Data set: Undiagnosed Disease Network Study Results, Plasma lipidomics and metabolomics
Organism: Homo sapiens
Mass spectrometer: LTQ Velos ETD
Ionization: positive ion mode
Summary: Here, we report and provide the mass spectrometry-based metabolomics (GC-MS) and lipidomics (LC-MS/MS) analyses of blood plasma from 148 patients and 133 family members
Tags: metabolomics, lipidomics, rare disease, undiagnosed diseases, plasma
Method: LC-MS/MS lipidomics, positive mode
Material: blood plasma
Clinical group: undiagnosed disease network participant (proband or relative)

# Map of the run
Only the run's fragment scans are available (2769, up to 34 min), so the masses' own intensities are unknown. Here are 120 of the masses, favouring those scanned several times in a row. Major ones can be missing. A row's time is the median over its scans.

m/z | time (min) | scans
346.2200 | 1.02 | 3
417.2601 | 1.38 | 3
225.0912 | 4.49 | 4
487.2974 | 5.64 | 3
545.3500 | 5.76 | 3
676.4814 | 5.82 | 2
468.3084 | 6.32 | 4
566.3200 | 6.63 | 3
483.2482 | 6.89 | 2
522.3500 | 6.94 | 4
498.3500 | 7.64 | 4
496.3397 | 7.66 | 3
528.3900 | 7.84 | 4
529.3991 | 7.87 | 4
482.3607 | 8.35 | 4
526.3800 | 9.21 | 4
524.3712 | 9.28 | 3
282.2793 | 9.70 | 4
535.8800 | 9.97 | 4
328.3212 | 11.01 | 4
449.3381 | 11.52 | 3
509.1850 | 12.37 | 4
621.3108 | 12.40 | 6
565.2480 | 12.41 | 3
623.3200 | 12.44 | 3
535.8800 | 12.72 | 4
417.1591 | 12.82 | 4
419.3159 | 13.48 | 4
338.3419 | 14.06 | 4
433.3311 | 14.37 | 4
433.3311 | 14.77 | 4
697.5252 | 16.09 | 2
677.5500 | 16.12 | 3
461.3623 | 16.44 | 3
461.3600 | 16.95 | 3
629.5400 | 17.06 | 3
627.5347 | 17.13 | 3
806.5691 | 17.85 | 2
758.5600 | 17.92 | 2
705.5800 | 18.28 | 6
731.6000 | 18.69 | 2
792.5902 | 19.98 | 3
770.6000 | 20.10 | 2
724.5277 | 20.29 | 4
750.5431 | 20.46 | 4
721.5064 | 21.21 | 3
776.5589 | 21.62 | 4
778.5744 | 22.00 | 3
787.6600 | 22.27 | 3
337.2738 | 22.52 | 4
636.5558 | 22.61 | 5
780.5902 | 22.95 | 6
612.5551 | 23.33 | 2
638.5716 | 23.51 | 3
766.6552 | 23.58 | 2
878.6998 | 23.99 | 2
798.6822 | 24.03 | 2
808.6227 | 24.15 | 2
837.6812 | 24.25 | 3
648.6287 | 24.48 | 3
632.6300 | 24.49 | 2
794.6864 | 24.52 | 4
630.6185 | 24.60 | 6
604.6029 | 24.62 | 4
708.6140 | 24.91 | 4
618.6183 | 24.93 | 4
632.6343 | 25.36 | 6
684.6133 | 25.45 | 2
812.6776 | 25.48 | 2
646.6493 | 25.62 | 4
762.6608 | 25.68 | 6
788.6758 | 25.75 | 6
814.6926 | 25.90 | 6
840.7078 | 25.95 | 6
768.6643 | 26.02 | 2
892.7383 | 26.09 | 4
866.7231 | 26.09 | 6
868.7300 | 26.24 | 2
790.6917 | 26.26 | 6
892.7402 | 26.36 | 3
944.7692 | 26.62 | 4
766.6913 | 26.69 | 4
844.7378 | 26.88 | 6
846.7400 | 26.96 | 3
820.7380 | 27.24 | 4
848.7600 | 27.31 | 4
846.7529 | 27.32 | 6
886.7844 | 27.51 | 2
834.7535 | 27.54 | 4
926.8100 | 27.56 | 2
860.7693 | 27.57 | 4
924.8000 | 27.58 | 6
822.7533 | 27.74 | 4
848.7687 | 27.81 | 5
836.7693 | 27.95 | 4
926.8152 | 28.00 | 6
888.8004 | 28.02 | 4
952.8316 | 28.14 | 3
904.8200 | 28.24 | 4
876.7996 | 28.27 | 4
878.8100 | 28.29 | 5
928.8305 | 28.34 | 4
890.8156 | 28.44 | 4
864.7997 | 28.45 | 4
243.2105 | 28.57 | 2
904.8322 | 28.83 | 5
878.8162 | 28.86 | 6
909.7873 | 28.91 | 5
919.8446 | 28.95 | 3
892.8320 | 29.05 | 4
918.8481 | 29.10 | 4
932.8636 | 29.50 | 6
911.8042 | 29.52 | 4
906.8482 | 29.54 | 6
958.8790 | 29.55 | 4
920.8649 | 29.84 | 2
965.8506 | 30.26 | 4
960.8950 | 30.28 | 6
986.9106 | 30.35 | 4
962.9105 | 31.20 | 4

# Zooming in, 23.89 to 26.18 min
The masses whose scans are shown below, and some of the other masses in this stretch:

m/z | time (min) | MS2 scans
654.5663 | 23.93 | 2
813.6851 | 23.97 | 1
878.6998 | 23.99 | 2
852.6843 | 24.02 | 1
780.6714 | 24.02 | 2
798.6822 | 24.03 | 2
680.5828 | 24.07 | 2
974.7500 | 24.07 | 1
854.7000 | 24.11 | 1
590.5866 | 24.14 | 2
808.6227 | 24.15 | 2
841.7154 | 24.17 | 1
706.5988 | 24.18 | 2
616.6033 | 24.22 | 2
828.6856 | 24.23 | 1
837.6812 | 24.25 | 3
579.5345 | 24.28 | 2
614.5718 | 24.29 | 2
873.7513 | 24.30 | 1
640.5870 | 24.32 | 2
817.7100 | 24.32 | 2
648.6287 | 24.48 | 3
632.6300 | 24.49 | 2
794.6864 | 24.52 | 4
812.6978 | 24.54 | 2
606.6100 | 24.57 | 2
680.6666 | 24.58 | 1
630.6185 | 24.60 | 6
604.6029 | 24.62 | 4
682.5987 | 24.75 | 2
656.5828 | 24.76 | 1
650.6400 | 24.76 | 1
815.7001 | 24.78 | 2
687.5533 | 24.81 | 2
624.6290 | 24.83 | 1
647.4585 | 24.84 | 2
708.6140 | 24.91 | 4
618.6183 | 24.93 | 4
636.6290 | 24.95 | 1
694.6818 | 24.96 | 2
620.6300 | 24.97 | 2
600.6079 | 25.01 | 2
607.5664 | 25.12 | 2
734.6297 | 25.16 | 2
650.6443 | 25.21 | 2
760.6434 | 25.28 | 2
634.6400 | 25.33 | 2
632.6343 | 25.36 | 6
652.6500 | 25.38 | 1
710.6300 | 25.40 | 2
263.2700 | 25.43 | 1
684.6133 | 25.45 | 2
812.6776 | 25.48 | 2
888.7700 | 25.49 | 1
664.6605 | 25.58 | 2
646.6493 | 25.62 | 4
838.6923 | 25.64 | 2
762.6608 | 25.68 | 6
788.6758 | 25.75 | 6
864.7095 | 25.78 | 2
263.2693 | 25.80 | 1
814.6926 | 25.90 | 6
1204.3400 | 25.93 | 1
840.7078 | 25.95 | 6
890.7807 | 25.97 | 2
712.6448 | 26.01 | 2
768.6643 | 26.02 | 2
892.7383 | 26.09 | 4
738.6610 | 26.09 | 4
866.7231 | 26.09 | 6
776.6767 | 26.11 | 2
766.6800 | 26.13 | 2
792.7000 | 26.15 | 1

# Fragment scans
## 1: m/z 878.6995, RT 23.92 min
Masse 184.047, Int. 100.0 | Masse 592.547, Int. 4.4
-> Ion formula probably C52H97NO7P+. Some main peaks are unassigned, so the spectrum may be mixed.

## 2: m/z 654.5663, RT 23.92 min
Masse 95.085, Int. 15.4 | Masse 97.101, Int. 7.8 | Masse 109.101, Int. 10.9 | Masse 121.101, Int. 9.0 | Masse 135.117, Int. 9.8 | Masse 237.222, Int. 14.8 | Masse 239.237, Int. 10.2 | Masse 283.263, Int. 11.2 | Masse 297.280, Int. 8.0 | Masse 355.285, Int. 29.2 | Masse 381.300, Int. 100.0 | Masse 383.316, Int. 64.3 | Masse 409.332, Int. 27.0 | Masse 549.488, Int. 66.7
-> Ion formula probably C39H76NO6+.
Peaks:
  549.488 C35H65O4+
  409.332 C25H45O4+
  383.316 C23H43O4+
  381.300 C23H41O4+
  355.285 C21H39O4+
  297.280 C19H37O2+
  283.263 C18H35O2+
  239.237 C16H31O+
  237.222 C16H29O+
  135.117 C10H15+
  121.101 C9H13+
  109.101 C8H13+
  97.101 C7H13+
  95.085 C7H11+

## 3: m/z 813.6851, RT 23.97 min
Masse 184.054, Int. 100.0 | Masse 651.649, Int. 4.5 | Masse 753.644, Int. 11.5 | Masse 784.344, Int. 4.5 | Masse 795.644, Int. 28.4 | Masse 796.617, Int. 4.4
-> Ion formula probably C47H94N2O6P+. This scan alone may not settle the call. Some main peaks are unassigned, so the spectrum may be mixed.

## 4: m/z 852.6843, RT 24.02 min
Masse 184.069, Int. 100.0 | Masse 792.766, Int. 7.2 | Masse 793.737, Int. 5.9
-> Ion formula probably C50H95NO7P+. This scan alone may not settle the call.

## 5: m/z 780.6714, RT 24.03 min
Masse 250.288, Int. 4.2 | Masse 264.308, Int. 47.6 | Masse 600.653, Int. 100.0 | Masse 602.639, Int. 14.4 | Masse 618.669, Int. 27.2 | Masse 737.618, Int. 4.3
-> The ion is C47H90NO7+. This scan alone may not settle the call.

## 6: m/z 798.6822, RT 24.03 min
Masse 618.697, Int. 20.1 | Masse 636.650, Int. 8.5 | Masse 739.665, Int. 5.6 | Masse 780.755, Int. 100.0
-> Ion formula probably C47H92NO8+. This scan alone may not settle the call. Some main peaks are unassigned, so the spectrum may be mixed.

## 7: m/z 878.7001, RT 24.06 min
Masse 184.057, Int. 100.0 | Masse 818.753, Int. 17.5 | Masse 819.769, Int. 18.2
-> Ion formula probably C52H97NO7P+. This scan alone may not settle the call.

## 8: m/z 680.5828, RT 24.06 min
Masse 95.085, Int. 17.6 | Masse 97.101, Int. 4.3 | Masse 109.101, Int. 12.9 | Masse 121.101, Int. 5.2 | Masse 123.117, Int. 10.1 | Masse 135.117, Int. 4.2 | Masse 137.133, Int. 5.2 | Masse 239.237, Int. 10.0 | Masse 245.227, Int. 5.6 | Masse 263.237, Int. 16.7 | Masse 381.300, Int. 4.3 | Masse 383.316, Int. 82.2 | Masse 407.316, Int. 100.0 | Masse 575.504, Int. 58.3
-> Likely formula C41H74O6 ([M+NH4]+, ion C41H78NO6+).
Peaks:
  575.504 C37H67O4+
  407.316 C25H43O4+
  383.316 C23H43O4+
  381.300 C23H41O4+
  263.237 C18H31O+
  245.227 C18H29+
  239.237 C16H31O+
  137.133 C10H17+
  135.117 C10H15+
  123.117 C9H15+
  121.101 C9H13+
  109.101 C8H13+
  97.101 C7H13+
  95.085 C7H11+

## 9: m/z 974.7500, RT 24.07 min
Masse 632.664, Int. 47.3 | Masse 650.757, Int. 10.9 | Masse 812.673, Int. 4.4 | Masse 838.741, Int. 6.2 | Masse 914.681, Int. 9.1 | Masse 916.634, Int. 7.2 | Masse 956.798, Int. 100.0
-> Ion formula probably C54H104NO13+. This scan alone may not settle the call. Some main peaks are unassigned, so the spectrum may be mixed.

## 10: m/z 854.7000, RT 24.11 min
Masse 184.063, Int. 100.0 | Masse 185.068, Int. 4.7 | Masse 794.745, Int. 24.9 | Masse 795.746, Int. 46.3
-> Ion formula probably C50H97NO7P+. This scan alone may not settle the call. Some main peaks are unassigned, so the spectrum may be mixed.

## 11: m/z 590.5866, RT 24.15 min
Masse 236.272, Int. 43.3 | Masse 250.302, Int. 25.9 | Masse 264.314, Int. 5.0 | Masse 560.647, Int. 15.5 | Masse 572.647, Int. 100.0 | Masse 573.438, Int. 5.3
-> The ion is C39H76NO2+. This scan alone may not settle the call. Some main peaks are unassigned, so the spectrum may be mixed.

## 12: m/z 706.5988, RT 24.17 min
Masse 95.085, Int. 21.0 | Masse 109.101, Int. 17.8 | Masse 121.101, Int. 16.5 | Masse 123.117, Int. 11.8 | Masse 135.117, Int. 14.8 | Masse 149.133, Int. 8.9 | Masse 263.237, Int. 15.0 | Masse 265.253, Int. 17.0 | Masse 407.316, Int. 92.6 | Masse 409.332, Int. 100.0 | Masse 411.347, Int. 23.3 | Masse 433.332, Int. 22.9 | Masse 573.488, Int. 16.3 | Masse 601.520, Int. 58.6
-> Lipid: TG 40:3 (C43H76O6, [M+NH4]+).
Peaks:
  601.520 C39H69O4+
  573.488 C37H65O4+
  433.332 C27H45O4+
  411.347 C25H47O4+
  409.332 C25H45O4+
  407.316 C25H43O4+
  265.253 C18H33O+
  263.237 C18H31O+
  149.133 C11H17+
  135.117 C10H15+
  123.117 C9H15+
  121.101 C9H13+
  109.101 C8H13+
  95.085 C7H11+

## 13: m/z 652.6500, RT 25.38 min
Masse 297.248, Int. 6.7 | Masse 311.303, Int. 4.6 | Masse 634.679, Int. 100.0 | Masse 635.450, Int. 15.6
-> Ion formula probably C42H84NO3+. What was isolated is the M+2 isotope of that ion.

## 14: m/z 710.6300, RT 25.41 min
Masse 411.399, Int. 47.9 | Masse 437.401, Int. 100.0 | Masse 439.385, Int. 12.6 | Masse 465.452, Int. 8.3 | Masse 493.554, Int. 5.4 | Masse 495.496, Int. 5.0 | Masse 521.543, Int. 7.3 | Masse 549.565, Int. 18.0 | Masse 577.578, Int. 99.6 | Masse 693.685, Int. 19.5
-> Ion formula probably C43H84NO6+. This scan alone may not settle the call.
Peaks:
  437.401 C28H53O3+

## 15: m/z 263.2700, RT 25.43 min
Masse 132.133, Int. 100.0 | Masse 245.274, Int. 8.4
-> Ion formula probably C14H35N2O2+. This scan alone may not settle the call. Some main peaks are unassigned, so the spectrum may be mixed.

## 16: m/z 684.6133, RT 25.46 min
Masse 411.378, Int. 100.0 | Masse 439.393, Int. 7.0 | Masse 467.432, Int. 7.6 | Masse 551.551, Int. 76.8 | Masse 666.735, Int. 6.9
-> The ion is C41H82NO6+. This scan alone may not settle the call. Some main peaks are unassigned, so the spectrum may be mixed.

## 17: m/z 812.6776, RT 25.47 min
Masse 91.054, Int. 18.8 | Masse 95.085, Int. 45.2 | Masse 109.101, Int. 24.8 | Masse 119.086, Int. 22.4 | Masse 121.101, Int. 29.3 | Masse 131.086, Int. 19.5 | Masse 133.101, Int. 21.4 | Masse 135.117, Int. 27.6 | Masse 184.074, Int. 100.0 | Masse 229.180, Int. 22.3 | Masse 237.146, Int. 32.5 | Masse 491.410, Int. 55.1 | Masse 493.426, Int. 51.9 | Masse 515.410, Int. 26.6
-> [M+NH4]+ of TG 48:6, C51H86O6 (rule-based lipid annotation).
Peaks:
  515.410 C33H55O4+
  493.426 C31H57O4+
  491.410 C31H55O4+
  229.180 C13H25O3+
  135.117 C10H15+
  133.101 C10H13+
  131.086 C10H11+
  121.101 C9H13+
  119.086 C9H11+
  109.101 C8H13+
  95.085 C7H11+
  91.054 C7H7+

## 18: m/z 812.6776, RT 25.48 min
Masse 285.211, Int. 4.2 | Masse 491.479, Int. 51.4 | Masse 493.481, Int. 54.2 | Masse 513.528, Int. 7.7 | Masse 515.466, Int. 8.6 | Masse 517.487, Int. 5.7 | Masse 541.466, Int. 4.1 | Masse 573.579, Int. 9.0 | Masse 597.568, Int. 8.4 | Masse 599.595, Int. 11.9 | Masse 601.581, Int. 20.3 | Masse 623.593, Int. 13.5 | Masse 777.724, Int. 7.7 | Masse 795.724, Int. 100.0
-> The ion is C51H90NO6+. This scan alone may not settle the call.

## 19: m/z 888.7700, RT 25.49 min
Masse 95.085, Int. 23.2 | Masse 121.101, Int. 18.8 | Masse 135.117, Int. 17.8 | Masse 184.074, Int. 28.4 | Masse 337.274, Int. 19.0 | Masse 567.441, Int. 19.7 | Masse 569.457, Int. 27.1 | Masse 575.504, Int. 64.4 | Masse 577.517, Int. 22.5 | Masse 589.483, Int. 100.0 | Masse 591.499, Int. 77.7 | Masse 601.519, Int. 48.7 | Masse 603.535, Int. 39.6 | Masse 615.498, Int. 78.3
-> Ion formula probably C55H102NO7+.
Peaks:
  615.498 C39H67O5+
  603.535 C39H71O4+
  601.519 C39H69O4+
  591.499 C37H67O5+
  589.483 C37H65O5+
  577.517 C37H69O4+
  575.504 C37H67O4+
  337.274 C21H37O3+
  135.117 C10H15+
  121.101 C9H13+
  95.085 C7H11+

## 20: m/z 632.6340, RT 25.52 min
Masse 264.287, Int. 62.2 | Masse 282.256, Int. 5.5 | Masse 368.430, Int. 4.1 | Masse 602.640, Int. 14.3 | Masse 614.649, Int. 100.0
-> Ion formula probably C42H82NO2+. This scan alone may not settle the call. Some main peaks are unassigned, so the spectrum may be mixed.

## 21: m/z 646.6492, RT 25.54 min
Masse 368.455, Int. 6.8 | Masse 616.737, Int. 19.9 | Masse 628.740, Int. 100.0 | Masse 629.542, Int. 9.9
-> Reads as inorganic or metal-containing ion.

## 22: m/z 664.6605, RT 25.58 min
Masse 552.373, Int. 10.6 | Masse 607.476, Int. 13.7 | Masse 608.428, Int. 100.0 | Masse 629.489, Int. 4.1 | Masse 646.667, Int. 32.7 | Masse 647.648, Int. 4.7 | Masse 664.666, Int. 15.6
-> Ion formula probably C43H86NO3+. This scan alone may not settle the call. Some main peaks are unassigned, so the spectrum may be mixed.

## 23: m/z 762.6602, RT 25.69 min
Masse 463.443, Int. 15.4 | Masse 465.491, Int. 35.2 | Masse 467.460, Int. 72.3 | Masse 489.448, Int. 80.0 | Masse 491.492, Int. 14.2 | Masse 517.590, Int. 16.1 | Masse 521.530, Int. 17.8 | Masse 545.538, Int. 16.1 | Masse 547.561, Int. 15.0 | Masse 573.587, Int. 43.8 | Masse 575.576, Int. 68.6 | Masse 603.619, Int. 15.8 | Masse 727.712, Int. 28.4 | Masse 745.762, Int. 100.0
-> The ion is C47H88NO6+. This scan alone may not settle the call.

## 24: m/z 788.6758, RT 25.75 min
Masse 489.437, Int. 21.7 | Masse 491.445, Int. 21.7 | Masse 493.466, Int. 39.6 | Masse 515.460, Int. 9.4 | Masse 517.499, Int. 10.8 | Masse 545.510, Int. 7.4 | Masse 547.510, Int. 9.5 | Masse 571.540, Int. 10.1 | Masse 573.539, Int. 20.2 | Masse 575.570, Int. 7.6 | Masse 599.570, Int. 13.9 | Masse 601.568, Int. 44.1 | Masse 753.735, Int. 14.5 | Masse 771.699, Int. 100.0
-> Ion formula probably C49H90NO6+.

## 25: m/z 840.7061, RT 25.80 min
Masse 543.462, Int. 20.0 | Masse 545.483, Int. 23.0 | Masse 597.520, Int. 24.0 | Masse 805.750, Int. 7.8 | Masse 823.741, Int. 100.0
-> Ion formula probably C53H94NO6+. Some main peaks are unassigned, so the spectrum may be mixed.

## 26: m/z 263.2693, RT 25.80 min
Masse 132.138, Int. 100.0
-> Ion formula probably C14H35N2O2+.
Peaks:
  132.138 C7H18NO+

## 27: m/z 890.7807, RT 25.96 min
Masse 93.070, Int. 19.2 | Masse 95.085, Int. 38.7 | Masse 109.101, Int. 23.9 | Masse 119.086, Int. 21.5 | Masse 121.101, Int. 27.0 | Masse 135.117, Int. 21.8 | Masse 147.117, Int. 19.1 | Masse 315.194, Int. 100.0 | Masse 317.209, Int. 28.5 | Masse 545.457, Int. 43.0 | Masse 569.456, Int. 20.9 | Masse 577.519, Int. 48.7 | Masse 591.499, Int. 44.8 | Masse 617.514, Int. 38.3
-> The ion is C55H104NO7+. Likely class: Glycerolipids.
Peaks:
  617.514 C39H69O5+
  591.499 C37H67O5+
  577.519 C37H69O4+
  545.457 C35H61O4+
  147.117 C11H15+
  135.117 C10H15+
  121.101 C9H13+
  119.086 C9H11+
  109.101 C8H13+
  95.085 C7H11+
  93.070 C7H9+

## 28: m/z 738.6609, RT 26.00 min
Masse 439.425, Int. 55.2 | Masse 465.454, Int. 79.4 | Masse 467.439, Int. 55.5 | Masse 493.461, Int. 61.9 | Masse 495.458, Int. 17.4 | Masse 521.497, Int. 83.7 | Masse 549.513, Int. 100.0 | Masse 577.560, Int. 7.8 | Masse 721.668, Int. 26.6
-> The ion is C45H88NO6+. Likely class: Glycerolipids. This scan alone may not settle the call.
Peaks:
  493.461 C32H61O3+

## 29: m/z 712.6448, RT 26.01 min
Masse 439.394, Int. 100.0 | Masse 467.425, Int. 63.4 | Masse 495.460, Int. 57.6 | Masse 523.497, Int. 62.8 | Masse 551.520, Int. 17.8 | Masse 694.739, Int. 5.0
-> Ion formula probably C43H86NO6+. Some main peaks are unassigned, so the spectrum may be mixed.

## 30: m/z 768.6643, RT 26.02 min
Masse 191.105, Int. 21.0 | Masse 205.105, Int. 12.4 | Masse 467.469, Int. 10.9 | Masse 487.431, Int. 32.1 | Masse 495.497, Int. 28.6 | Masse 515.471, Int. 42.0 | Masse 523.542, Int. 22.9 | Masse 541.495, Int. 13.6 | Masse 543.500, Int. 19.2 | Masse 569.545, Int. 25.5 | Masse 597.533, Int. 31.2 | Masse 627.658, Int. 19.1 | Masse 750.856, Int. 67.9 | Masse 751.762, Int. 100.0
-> Ion formula probably C53H86NO2+. This scan alone may not settle the call.

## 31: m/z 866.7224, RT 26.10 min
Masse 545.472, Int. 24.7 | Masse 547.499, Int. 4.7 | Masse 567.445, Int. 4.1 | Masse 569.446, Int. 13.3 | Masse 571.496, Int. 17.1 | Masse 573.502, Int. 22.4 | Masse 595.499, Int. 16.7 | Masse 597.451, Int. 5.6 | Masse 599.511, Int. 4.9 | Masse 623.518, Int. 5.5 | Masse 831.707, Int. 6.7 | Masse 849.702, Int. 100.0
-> Ion formula probably C55H96NO6+.

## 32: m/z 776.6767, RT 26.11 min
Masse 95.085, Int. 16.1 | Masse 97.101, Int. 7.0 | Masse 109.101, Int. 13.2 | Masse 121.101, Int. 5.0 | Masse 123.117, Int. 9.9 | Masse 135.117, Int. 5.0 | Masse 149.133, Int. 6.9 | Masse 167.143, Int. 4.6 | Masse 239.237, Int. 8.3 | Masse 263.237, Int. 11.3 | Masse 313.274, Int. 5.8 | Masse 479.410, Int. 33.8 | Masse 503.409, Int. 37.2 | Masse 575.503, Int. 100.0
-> Level 3: TG 45:3 | C48H86O6 | [M+NH4]+.
Peaks:
  575.503 C37H67O4+
  503.409 C32H55O4+
  479.410 C30H55O4+
  313.274 C19H37O3+
  263.237 C18H31O+
  239.237 C16H31O+
  167.143 C11H19O+
  149.133 C11H17+
  135.117 C10H15+
  123.117 C9H15+
  121.101 C9H13+
  109.101 C8H13+
  97.101 C7H13+
  95.085 C7H11+

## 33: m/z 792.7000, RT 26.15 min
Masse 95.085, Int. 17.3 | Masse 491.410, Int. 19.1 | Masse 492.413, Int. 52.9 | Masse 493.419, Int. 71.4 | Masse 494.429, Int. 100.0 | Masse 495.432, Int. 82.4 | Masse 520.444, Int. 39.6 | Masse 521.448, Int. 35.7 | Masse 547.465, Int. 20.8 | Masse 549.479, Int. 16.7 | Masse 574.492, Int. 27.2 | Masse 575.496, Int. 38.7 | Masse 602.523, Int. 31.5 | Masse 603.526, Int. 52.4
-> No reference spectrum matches. Formula: undetermined. Small ions: 95.085 C7H11+.

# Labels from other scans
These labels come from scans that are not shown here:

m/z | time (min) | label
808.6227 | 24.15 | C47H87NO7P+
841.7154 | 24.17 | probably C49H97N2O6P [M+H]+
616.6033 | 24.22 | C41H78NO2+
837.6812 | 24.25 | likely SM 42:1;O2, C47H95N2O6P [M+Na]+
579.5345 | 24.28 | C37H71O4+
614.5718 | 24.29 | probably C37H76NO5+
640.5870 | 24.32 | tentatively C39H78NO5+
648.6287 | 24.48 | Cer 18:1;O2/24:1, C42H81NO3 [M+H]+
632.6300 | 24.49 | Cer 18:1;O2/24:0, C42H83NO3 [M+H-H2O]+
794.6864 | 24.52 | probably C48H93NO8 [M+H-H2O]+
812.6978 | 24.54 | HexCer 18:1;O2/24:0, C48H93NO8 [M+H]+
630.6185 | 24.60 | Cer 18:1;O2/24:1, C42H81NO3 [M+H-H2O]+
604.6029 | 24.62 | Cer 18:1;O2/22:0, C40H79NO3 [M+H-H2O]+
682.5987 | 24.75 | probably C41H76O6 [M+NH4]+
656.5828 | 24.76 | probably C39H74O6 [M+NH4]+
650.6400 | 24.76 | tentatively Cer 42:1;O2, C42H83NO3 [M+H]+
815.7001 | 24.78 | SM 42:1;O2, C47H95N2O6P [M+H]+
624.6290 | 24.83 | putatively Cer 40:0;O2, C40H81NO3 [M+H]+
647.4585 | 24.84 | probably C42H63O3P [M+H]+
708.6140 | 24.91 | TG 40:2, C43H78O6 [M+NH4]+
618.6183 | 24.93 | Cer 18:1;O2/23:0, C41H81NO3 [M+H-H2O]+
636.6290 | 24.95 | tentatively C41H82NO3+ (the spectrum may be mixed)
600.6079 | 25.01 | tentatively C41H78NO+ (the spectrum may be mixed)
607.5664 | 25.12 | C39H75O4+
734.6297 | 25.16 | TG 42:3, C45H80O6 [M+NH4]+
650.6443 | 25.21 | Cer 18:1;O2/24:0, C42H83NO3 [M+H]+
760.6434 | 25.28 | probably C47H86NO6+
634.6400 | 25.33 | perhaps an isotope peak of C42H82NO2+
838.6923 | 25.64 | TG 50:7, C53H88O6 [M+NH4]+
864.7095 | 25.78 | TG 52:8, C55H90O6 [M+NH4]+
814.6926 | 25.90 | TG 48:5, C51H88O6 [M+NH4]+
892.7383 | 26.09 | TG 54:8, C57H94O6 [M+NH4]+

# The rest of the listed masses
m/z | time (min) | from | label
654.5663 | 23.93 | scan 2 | tentatively C39H76NO6+
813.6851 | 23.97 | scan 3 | tentatively C47H94N2O6P+ (the spectrum may be mixed)
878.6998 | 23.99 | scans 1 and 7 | tentatively C52H97NO7P+ (the spectrum may be mixed)
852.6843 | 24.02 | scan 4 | tentatively C50H95NO7P+
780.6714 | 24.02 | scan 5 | probably C47H90NO7+
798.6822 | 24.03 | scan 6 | tentatively C47H92NO8+ (the spectrum may be mixed)
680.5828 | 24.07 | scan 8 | probably C41H74O6 [M+NH4]+
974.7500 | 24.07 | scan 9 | tentatively C54H104NO13+ (the spectrum may be mixed)
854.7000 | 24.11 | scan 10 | tentatively C50H97NO7P+ (the spectrum may be mixed)
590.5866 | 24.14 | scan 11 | probably C39H76NO2+ (the spectrum may be mixed)
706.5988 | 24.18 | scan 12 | TG 40:3, C43H76O6 [M+NH4]+
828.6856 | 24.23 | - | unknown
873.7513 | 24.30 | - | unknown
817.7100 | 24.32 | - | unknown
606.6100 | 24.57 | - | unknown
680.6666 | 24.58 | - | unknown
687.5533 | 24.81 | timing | probably [M+Na]+ of the molecule that gives 682.5987 (C41H76O6)
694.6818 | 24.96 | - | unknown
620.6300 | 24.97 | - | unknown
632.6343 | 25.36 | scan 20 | tentatively C42H82NO2+ (the spectrum may be mixed)
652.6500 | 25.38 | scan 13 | perhaps an isotope peak of C42H84NO3+
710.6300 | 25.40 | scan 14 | tentatively C43H84NO6+
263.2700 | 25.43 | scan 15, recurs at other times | tentatively C14H35N2O2+ (the spectrum may be mixed) (perhaps background, or a peak's tail)
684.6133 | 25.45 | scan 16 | probably C41H82NO6+ (the spectrum may be mixed)
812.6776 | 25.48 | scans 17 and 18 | TG 48:6, C51H86O6 [M+NH4]+
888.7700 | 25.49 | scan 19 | tentatively C55H102NO7+
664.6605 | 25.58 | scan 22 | tentatively C43H86NO3+ (the spectrum may be mixed)
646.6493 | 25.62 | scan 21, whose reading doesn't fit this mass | unknown
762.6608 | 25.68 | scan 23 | probably C47H88NO6+
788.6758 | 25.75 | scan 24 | tentatively C49H90NO6+
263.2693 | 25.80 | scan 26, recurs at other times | tentatively C14H35N2O2+ (perhaps background, or a peak's tail)
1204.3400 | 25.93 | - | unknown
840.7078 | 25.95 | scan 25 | tentatively C53H94NO6+ (the spectrum may be mixed)
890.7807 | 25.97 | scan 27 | C55H104NO7+
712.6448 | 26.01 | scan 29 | tentatively C43H86NO6+ (the spectrum may be mixed)
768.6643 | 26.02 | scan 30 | tentatively C53H86NO2+
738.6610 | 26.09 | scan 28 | probably C45H88NO6+
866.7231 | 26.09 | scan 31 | tentatively C55H96NO6+
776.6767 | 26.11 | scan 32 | TG 45:3, C48H86O6 [M+NH4]+
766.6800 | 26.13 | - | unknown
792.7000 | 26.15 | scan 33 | unknown

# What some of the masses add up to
- At 24.75 min, 2 masses probably come from one molecule, C41H76O6: 682.5987 [M+NH4]+ and 687.5533 [M+Na]+.